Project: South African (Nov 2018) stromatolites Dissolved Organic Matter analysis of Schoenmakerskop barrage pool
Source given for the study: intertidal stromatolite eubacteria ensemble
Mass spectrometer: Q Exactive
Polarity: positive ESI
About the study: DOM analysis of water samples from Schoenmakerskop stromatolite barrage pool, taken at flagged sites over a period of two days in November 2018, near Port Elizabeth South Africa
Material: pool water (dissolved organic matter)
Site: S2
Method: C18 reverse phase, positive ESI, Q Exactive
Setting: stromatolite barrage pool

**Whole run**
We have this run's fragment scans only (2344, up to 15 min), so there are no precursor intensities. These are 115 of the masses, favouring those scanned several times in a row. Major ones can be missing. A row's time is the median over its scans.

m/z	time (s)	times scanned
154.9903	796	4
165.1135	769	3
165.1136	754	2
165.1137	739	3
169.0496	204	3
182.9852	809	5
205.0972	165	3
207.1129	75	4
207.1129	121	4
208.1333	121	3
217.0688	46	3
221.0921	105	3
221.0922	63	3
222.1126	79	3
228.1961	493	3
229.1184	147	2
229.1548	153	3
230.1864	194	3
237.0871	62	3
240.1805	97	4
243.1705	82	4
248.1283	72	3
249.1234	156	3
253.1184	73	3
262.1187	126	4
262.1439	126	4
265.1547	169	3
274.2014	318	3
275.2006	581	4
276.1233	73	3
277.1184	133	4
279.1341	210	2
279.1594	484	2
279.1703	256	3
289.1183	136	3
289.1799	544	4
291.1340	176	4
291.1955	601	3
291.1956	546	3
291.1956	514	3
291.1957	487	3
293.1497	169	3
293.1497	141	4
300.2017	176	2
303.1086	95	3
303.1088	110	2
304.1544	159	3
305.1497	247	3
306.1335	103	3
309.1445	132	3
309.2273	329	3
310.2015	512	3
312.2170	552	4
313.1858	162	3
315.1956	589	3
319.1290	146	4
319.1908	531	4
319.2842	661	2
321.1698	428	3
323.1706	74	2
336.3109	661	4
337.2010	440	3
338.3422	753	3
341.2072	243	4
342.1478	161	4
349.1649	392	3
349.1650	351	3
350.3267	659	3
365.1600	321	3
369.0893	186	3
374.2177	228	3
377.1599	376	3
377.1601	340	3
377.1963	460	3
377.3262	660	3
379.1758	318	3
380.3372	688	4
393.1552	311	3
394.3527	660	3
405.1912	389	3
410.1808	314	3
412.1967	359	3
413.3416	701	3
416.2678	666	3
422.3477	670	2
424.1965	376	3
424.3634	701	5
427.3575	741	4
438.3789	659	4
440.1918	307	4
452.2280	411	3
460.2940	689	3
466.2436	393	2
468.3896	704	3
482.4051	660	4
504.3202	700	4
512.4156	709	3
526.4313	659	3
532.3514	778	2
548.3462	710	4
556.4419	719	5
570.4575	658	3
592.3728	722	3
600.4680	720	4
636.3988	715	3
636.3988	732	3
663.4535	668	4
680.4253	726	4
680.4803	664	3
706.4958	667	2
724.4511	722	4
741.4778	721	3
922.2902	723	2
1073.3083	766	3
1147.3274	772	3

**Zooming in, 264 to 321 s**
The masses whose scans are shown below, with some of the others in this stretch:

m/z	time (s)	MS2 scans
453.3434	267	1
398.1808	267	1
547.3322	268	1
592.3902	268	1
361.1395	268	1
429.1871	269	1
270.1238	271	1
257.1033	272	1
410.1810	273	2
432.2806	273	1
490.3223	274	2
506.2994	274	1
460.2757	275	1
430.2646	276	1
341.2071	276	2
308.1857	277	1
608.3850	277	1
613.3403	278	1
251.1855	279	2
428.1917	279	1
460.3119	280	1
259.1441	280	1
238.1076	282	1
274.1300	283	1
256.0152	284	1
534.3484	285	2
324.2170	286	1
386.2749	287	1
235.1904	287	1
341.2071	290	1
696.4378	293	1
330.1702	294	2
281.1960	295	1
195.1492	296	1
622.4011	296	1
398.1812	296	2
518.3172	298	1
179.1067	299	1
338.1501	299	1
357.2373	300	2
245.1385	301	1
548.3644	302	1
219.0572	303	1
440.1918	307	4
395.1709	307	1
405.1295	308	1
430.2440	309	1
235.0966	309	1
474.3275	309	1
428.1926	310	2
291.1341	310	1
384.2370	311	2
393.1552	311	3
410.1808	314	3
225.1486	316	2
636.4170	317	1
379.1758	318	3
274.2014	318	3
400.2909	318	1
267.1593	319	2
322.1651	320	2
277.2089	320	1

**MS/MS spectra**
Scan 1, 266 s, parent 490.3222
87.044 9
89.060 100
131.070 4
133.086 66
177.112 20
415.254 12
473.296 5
[M+NH4]+ of C21H44O11, probably COCCOCCOCCOCCOCCOCCOCCOCCOCCOCCO. (p = 0.72).
Candidates for C21H44O11 [M+NH4]+, with the chance of each: COCCOCCOCCOCCOCCOCCOCCOCCOCCOCCO 72%; not listed 28%
Peak formulas, by exact mass: 87.044 = C4H7O2+; 89.060 = C4H9O2+; 133.086 = C6H13O3+; 177.112 = C8H17O4+; 415.254 = C18H39O10+ (piece *OCCOCCOCCOCCOCCOCCOCCOCCOCCO); 473.296 = C21H45O11+

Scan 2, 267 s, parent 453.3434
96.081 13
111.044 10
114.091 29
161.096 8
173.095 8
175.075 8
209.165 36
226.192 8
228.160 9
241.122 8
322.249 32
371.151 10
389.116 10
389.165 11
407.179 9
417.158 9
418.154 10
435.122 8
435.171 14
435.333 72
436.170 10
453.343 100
The ion is C24H45N4O4+. This scan alone may not settle the call. (p = 0.97).
Peak formulas, by exact mass: 96.081 = C6H10N+; 111.044 = C6H7O2+; 114.091 = C6H12NO+; 161.096 = C11H13O+; 173.095 = C12H13O+; 175.075 = C11H11O2+; 209.165 = C12H21N2O+; 226.192 = C12H24N3O+; 228.160 = C12H22NO3+; 241.122 = C16H17O2+; 322.249 = C18H32N3O2+; 435.333 = C24H43N4O3+; 453.343 = C24H45N4O4+ precursor

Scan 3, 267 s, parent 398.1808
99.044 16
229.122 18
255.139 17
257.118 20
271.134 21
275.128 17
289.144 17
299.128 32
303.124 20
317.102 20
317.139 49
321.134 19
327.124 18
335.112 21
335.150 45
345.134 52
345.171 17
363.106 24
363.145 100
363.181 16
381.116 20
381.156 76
C19H28NO8+; most likely C19H24O8 as [M+NH4]+. No structure assigned. (p = 0.95).
Peak formulas, by exact mass: 99.044 = C5H7O2+; 229.122 = C15H17O2+; 255.139 = C17H19O2+; 257.118 = C16H17O3+; 271.134 = C17H19O3+; 275.128 = C16H19O4+; 289.144 = C17H21O4+; 299.128 = C18H19O4+; 317.102 = C17H17O6+; 317.139 = C18H21O5+; 335.112 = C17H19O7+

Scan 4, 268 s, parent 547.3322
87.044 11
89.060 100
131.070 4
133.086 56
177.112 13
[M+H]+ of C24H50O13, probably dodecaethylene glycol, OCCOCCOCCOCCOCCOCCOCCOCCOCCOCCOCCOCCO. (p = 0.84).
Candidates for C24H50O13 [M+H]+, with the chance of each: dodecaethylene glycol, OCCOCCOCCOCCOCCOCCOCCOCCOCCOCCOCCOCCO 84%; not listed 16%
Peak formulas, by exact mass: 87.044 = C4H7O2+; 89.060 = C4H9O2+ (piece *CCOCCO); 133.086 = C6H13O3+ (piece *CCOCCOCCO); 177.112 = C8H17O4+ (piece *CCOCCOCCOCCO)

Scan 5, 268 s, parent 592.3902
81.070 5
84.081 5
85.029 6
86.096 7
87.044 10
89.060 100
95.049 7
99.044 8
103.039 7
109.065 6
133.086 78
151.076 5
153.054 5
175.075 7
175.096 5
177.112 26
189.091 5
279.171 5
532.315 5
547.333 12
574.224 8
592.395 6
C26H58NO13+; most likely C26H54O13 as [M+NH4]+. No structure assigned. (p = 0.87). Likely class: Organooxygen compounds.
Candidates for C26H54O13 [M+NH4]+, with the chance of each: CCOCCOCCOCCOCCOCCOCCOCCOCCOCCOCCOCCOCCO 26%; not listed 74%
Peak formulas, by exact mass: 81.070 = C6H9+; 85.029 = C4H5O2+; 87.044 = C4H7O2+; 89.060 = C4H9O2+; 95.049 = C6H7O+; 99.044 = C5H7O2+; 103.039 = C4H7O3+; 109.065 = C7H9O+; 133.086 = C6H13O3+; 151.076 = C9H11O2+; 153.054 = C8H9O3+; 175.075 = C11H11O2+; 175.096 = C8H15O4+; 177.112 = C8H17O4+; 189.091 = C12H13O2+; 547.333 = C24H51O13+; 592.395 = C26H58NO13+ precursor

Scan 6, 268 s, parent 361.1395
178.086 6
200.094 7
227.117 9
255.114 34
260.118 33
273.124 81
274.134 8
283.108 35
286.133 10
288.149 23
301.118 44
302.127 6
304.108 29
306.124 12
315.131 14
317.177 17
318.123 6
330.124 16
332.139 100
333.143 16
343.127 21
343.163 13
Tentative composition C18H21N2O6+.

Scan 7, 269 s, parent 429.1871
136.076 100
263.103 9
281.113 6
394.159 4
Tentative composition C19H29N2O9+. Another ion of the same compound would help confirm this. (p = 0.71).
Peak formulas, by exact mass: 136.076 = C8H10NO+; 263.103 = C13H15N2O4+; 281.113 = C13H17N2O5+

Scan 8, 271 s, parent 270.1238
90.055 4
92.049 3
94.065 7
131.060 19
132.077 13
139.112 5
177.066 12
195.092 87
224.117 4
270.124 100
[M+H]+ of C15H15N3O2; best candidate, uncertain: 2-(dianilinomethylideneamino)acetic acid, O=C(O)CN=C(Nc1ccccc1)Nc1ccccc1. (p = 0.66).
Candidates for C15H15N3O2 [M+H]+, with the chance of each: 2-(dianilinomethylideneamino)acetic acid, O=C(O)CN=C(Nc1ccccc1)Nc1ccccc1 66%; not listed 34%
Peak formulas, by exact mass: 90.055 = C3H8NO2+; 94.065 = C6H8N+; 131.060 = C8H7N2+; 132.077 = C4H10N3O2+; 177.066 = C9H9N2O2+; 195.092 = C13H11N2+; 224.117 = C14H14N3+; 270.124 = C15H16N3O2+ precursor

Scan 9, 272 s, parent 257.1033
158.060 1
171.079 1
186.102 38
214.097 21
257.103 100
[M+H]+ of C13H12N4O2, probably Lumiflavin, Cc1cc2nc3c(O)nc(=O)nc-3n(C)c2cc1C. (p = 0.81).
Candidates for C13H12N4O2 [M+H]+, with the chance of each: Lumiflavin, Cc1cc2nc3c(O)nc(=O)nc-3n(C)c2cc1C 81%; not listed 19%
Peak formulas, by exact mass: 186.102 = C11H12N3+; 214.097 = C12H12N3O+; 257.103 = C13H13N4O2+ precursor

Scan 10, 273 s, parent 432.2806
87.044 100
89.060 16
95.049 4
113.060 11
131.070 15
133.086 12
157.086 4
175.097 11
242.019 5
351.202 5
[M+NH4]+ of C18H38O10, probably Nonaethylene glycol, OCCOCCOCCOCCOCCOCCOCCOCCOCCO. (p = 0.79).
Candidates for C18H38O10 [M+NH4]+, with the chance of each: Nonaethylene glycol, OCCOCCOCCOCCOCCOCCOCCOCCOCCO 79%; not listed 21%
Peak formulas, by exact mass: 87.044 = C4H7O2+; 89.060 = C4H9O2+ (piece *CCOCCO); 95.049 = C6H7O+; 113.060 = C6H9O2+; 131.070 = C6H11O3+; 133.086 = C6H13O3+ (piece *CCOCCOCCO); 157.086 = C8H13O3+; 175.097 = C8H15O4+; 351.202 = C16H31O8+

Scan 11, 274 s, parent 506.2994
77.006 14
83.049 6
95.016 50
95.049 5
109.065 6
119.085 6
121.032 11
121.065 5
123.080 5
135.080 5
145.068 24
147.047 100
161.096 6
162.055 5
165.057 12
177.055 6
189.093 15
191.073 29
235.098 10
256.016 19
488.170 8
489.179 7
Low-mass fragments fit 161.096 C11H13O+, 135.080 C9H11O+, 119.085 C9H11+, 109.065 C7H9O+, 95.049 C6H7O+, 83.049 C5H7O+.

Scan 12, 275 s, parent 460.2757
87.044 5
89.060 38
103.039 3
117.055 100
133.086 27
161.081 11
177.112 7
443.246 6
[M+NH4]+ of C19H38O11, probably COC(=O)COCCOCCOCCOCCOCCOCCOCCOCCO. (p = 0.74).
Candidates for C19H38O11 [M+NH4]+, with the chance of each: COC(=O)COCCOCCOCCOCCOCCOCCOCCOCCO 74%; O=C(O)CCOCCOCCOCCOCCOCCOCCOCCOCCO 5%; not listed 21%
Peak formulas, by exact mass: 87.044 = C4H7O2+; 89.060 = C4H9O2+ (piece *CCOCCO); 117.055 = C5H9O3+; 133.086 = C6H13O3+ (piece *CCOCCOCCO); 161.081 = C7H13O4+; 177.112 = C8H17O4+ (piece *CCOCCOCCOCCO)

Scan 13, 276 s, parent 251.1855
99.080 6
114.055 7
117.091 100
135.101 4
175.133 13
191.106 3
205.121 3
Candidate ion formulas, none certain: C12H27O5+ 0.86. If right, neutral C12H26O5, [M+H]+. If C12H27O5+: assigned product ions: 175.133 C9H19O3+, 135.101 C6H15O3+, 117.091 C6H13O2+, 99.080 C6H11O+.

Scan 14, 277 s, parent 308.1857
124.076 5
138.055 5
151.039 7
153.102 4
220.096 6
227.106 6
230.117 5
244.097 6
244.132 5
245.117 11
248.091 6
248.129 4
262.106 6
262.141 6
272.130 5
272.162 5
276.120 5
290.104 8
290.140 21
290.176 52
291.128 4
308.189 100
Precursor loses H2O to 290.176. Low-mass fragments fit 151.039 C8H7O3+, 138.055 C7H8NO2+, 124.076 C7H10NO+.

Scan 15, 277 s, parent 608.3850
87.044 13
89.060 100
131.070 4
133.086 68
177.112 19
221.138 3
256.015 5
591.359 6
C26H54O14, [M+NH4]+: HO-PEG13-OH or an isomer (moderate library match). C(COCCOCCOCCOCCOCCOCCO)OCCOCCOCCOCCOCCOCCO.
Peak formulas, by exact mass: 87.044 = C4H7O2+; 89.060 = C4H9O2+; 133.086 = C6H13O3+; 177.112 = C8H17O4+; 221.138 = C10H21O5+

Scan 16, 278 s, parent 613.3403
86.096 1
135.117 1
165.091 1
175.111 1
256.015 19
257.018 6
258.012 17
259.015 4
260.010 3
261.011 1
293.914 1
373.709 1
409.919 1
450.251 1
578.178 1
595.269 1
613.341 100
Comes out with scan 15, and the two masses fit one molecule, C26H54O14, as [M+NH4]+ there and [M+Na]+ here. So this ion is probably C26H54NaO14+.

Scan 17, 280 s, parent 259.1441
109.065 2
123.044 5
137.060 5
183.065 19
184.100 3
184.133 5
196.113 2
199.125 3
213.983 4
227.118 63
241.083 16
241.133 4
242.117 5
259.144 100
C15H19N2O2+; most likely C15H18N2O2 as [M+H]+. No structure assigned. (p = 0.78).
Peak formulas, by exact mass: 123.044 = C7H7O2+; 137.060 = C8H9O2+; 227.118 = C14H15N2O+; 241.133 = C15H17N2O+; 242.117 = C15H16NO2+; 259.144 = C15H19N2O2+ precursor

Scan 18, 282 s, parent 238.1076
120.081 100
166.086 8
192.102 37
[M+H]+ of C12H15NO4; best candidate, uncertain: N-lactoyl-phenylalanine, CC(O)C(=O)NC(Cc1ccccc1)C(=O)O. (p = 0.59).
Candidates for C12H15NO4 [M+H]+, with the chance of each: N-lactoyl-phenylalanine, CC(O)C(=O)NC(Cc1ccccc1)C(=O)O 59%; 3-hydroxypropionyl phenylalanine, O=C(CCO)NC(Cc1ccccc1)C(=O)O 7%; not listed 34%
Peak formulas, by exact mass: 120.081 = C8H10N+; 166.086 = C9H12NO2+; 192.102 = C11H14NO2+

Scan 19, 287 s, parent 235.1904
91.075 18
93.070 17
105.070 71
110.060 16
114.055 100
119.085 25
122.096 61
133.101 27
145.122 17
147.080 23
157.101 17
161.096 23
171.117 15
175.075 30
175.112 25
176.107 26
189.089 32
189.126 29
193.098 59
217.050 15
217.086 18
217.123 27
Low-mass fragments fit 145.122 C8H17O2+, 122.096 C8H12N+, 91.075 C4H11O2+.

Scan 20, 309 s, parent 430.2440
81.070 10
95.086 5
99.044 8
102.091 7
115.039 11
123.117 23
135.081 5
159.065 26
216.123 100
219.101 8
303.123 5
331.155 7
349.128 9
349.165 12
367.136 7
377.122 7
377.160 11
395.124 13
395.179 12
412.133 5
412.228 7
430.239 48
Tentative composition C21H36NO8+. (p = 0.51).
Peak formulas, by exact mass: 81.070 = C6H9+; 95.086 = C7H11+; 99.044 = C5H7O2+; 102.091 = C5H12NO+; 115.039 = C5H7O3+; 123.117 = C9H15+; 135.081 = C9H11O+; 159.065 = C7H11O4+; 216.123 = C10H18NO4+; 219.101 = C13H15O3+; 349.165 = C19H25O6+; 430.239 = C21H36NO8+ precursor

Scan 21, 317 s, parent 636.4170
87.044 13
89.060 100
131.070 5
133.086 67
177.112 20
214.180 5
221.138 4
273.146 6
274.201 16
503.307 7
C28H62NO14+; most likely C28H58O14 as [M+NH4]+. No structure assigned. (p = 0.92).
Candidates for C28H58O14 [M+NH4]+, with the chance of each: CCOCCOCCOCCOCCOCCOCCOCCOCCOCCOCCOCCOCCOCCO 19%; OCCOCCOCCOCCOCCOCCOCCCCOCCOCCOCCOCCOCCOCCO (in silico) 13%; not listed 68%
Peak formulas, by exact mass: 87.044 = C4H7O2+; 89.060 = C4H9O2+; 131.070 = C6H11O3+; 133.086 = C6H13O3+; 177.112 = C8H17O4+; 214.180 = C12H24NO2+; 274.201 = C14H28NO4+; 503.307 = C22H47O12+

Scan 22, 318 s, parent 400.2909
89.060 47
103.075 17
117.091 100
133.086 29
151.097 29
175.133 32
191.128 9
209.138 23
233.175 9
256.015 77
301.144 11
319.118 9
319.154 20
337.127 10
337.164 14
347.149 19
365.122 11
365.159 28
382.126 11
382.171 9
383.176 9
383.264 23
C18H42NO8+; most likely C18H38O8 as [M+NH4]+. No structure assigned. (p = 0.94).
Candidates for C18H38O8 [M+NH4]+, with the chance of each: CC(CO)OCC(C)OCC(C)OCC(C)OCCOCCOCCO (in silico) 6%; OCCCOCCCOCCCOCCCOCCOCCOCCO (in silico) 4%; not listed 90%
Peak formulas, by exact mass: 89.060 = C4H9O2+; 103.075 = C5H11O2+; 117.091 = C6H13O2+; 133.086 = C6H13O3+; 151.097 = C6H15O4+; 175.133 = C9H19O3+; 191.128 = C9H19O4+; 209.138 = C9H21O5+; 383.264 = C18H39O8+

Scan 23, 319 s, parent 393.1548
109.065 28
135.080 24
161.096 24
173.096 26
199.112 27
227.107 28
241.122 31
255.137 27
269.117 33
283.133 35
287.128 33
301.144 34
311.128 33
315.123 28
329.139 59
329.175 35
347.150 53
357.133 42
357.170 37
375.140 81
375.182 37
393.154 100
C20H25O8+; most likely C20H24O8 as [M+H]+. No structure assigned. (p = 0.85).
Peak formulas, by exact mass: 109.065 = C7H9O+; 135.080 = C9H11O+; 161.096 = C11H13O+; 173.096 = C12H13O+; 199.112 = C14H15O+; 227.107 = C15H15O2+; 241.122 = C16H17O2+; 255.137 = C17H19O2+; 269.117 = C17H17O3+; 283.133 = C18H19O3+; 287.128 = C17H19O4+; 301.144 = C18H21O4+; 311.128 = C19H19O4+; 315.123 = C18H19O5+; 329.139 = C19H21O5+; 357.133 = C20H21O6+; 393.154 = C20H25O8+ precursor

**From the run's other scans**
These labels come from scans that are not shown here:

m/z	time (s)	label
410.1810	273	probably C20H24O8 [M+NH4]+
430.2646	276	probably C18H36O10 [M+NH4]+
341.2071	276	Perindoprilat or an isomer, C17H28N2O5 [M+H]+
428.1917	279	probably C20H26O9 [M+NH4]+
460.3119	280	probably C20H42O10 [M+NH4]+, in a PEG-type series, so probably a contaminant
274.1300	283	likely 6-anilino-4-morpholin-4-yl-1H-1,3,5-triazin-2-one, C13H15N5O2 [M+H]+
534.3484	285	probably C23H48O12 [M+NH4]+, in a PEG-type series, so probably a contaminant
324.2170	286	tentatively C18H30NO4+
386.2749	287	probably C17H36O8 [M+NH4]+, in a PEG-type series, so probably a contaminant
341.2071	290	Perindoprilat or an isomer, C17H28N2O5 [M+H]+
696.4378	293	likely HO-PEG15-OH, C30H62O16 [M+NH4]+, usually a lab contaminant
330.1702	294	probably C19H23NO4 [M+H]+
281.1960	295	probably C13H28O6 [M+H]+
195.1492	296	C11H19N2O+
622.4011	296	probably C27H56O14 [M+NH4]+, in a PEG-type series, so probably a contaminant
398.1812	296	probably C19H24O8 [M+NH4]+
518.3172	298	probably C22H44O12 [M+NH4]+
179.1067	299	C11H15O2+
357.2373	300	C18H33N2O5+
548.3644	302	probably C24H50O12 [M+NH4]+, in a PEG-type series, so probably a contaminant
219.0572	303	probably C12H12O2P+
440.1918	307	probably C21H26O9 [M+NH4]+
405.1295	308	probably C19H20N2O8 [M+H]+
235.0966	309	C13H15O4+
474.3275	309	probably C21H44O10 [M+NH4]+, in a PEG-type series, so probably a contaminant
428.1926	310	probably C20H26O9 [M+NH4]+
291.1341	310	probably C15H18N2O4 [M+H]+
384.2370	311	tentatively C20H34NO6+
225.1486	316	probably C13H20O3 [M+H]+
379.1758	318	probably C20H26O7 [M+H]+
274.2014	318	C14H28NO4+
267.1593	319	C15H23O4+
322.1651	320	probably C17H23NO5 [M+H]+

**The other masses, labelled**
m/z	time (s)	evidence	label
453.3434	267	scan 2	probably C24H45N4O4+
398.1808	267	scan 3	probably C19H24O8 [M+NH4]+
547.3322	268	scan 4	likely dodecaethylene glycol, C24H50O13 [M+H]+, usually a lab contaminant
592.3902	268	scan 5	probably C26H54O13 [M+NH4]+, in a PEG-type series, so probably a contaminant
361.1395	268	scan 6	tentatively C18H21N2O6+
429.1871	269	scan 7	tentatively C19H29N2O9+
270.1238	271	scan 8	tentatively 2-(dianilinomethylideneamino)acetic acid, C15H15N3O2 [M+H]+
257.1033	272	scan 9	likely Lumiflavin, C13H12N4O2 [M+H]+
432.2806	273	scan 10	likely Nonaethylene glycol, C18H38O10 [M+NH4]+, usually a lab contaminant
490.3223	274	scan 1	likely COCCOCCOCCOCCOCCOCCOCCOCCOCCOCCO, C21H44O11 [M+NH4]+, usually a lab contaminant
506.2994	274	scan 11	unassigned
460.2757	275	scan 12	likely COC(=O)COCCOCCOCCOCCOCCOCCOCCOCCO, C19H38O11 [M+NH4]+, usually a lab contaminant
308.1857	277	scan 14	unassigned
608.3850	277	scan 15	tentatively HO-PEG13-OH or an isomer, C26H54O14 [M+NH4]+, usually a lab contaminant
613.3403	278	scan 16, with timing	probably [M+Na]+ of the molecule that gives 608.3850 (tentatively HO-PEG13-OH or an isomer), usually a lab contaminant
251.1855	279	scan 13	unassigned
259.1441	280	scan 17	probably C15H18N2O2 [M+H]+
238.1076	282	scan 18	tentatively N-lactoyl-phenylalanine, C12H15NO4 [M+H]+
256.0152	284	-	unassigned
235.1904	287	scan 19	unassigned
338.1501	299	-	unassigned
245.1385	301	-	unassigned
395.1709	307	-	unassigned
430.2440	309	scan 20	tentatively C21H36NO8+
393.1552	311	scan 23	probably C20H24O8 [M+H]+
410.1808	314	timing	probably [M+NH4]+ of the molecule that gives 393.1552 (C20H24O8)
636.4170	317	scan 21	probably C28H58O14 [M+NH4]+, in a PEG-type series, so probably a contaminant
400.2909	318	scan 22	probably C18H38O8 [M+NH4]+
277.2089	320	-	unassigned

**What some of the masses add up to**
- At 277 s, 2 masses probably come from one molecule, tentatively HO-PEG13-OH or an isomer (C26H54O14), usually a lab contaminant: 608.3850 [M+NH4]+ and 613.3403 [M+Na]+.
- At 311 s, 2 masses probably come from one molecule, C20H24O8: 393.1552 [M+H]+ and 410.1808 [M+NH4]+.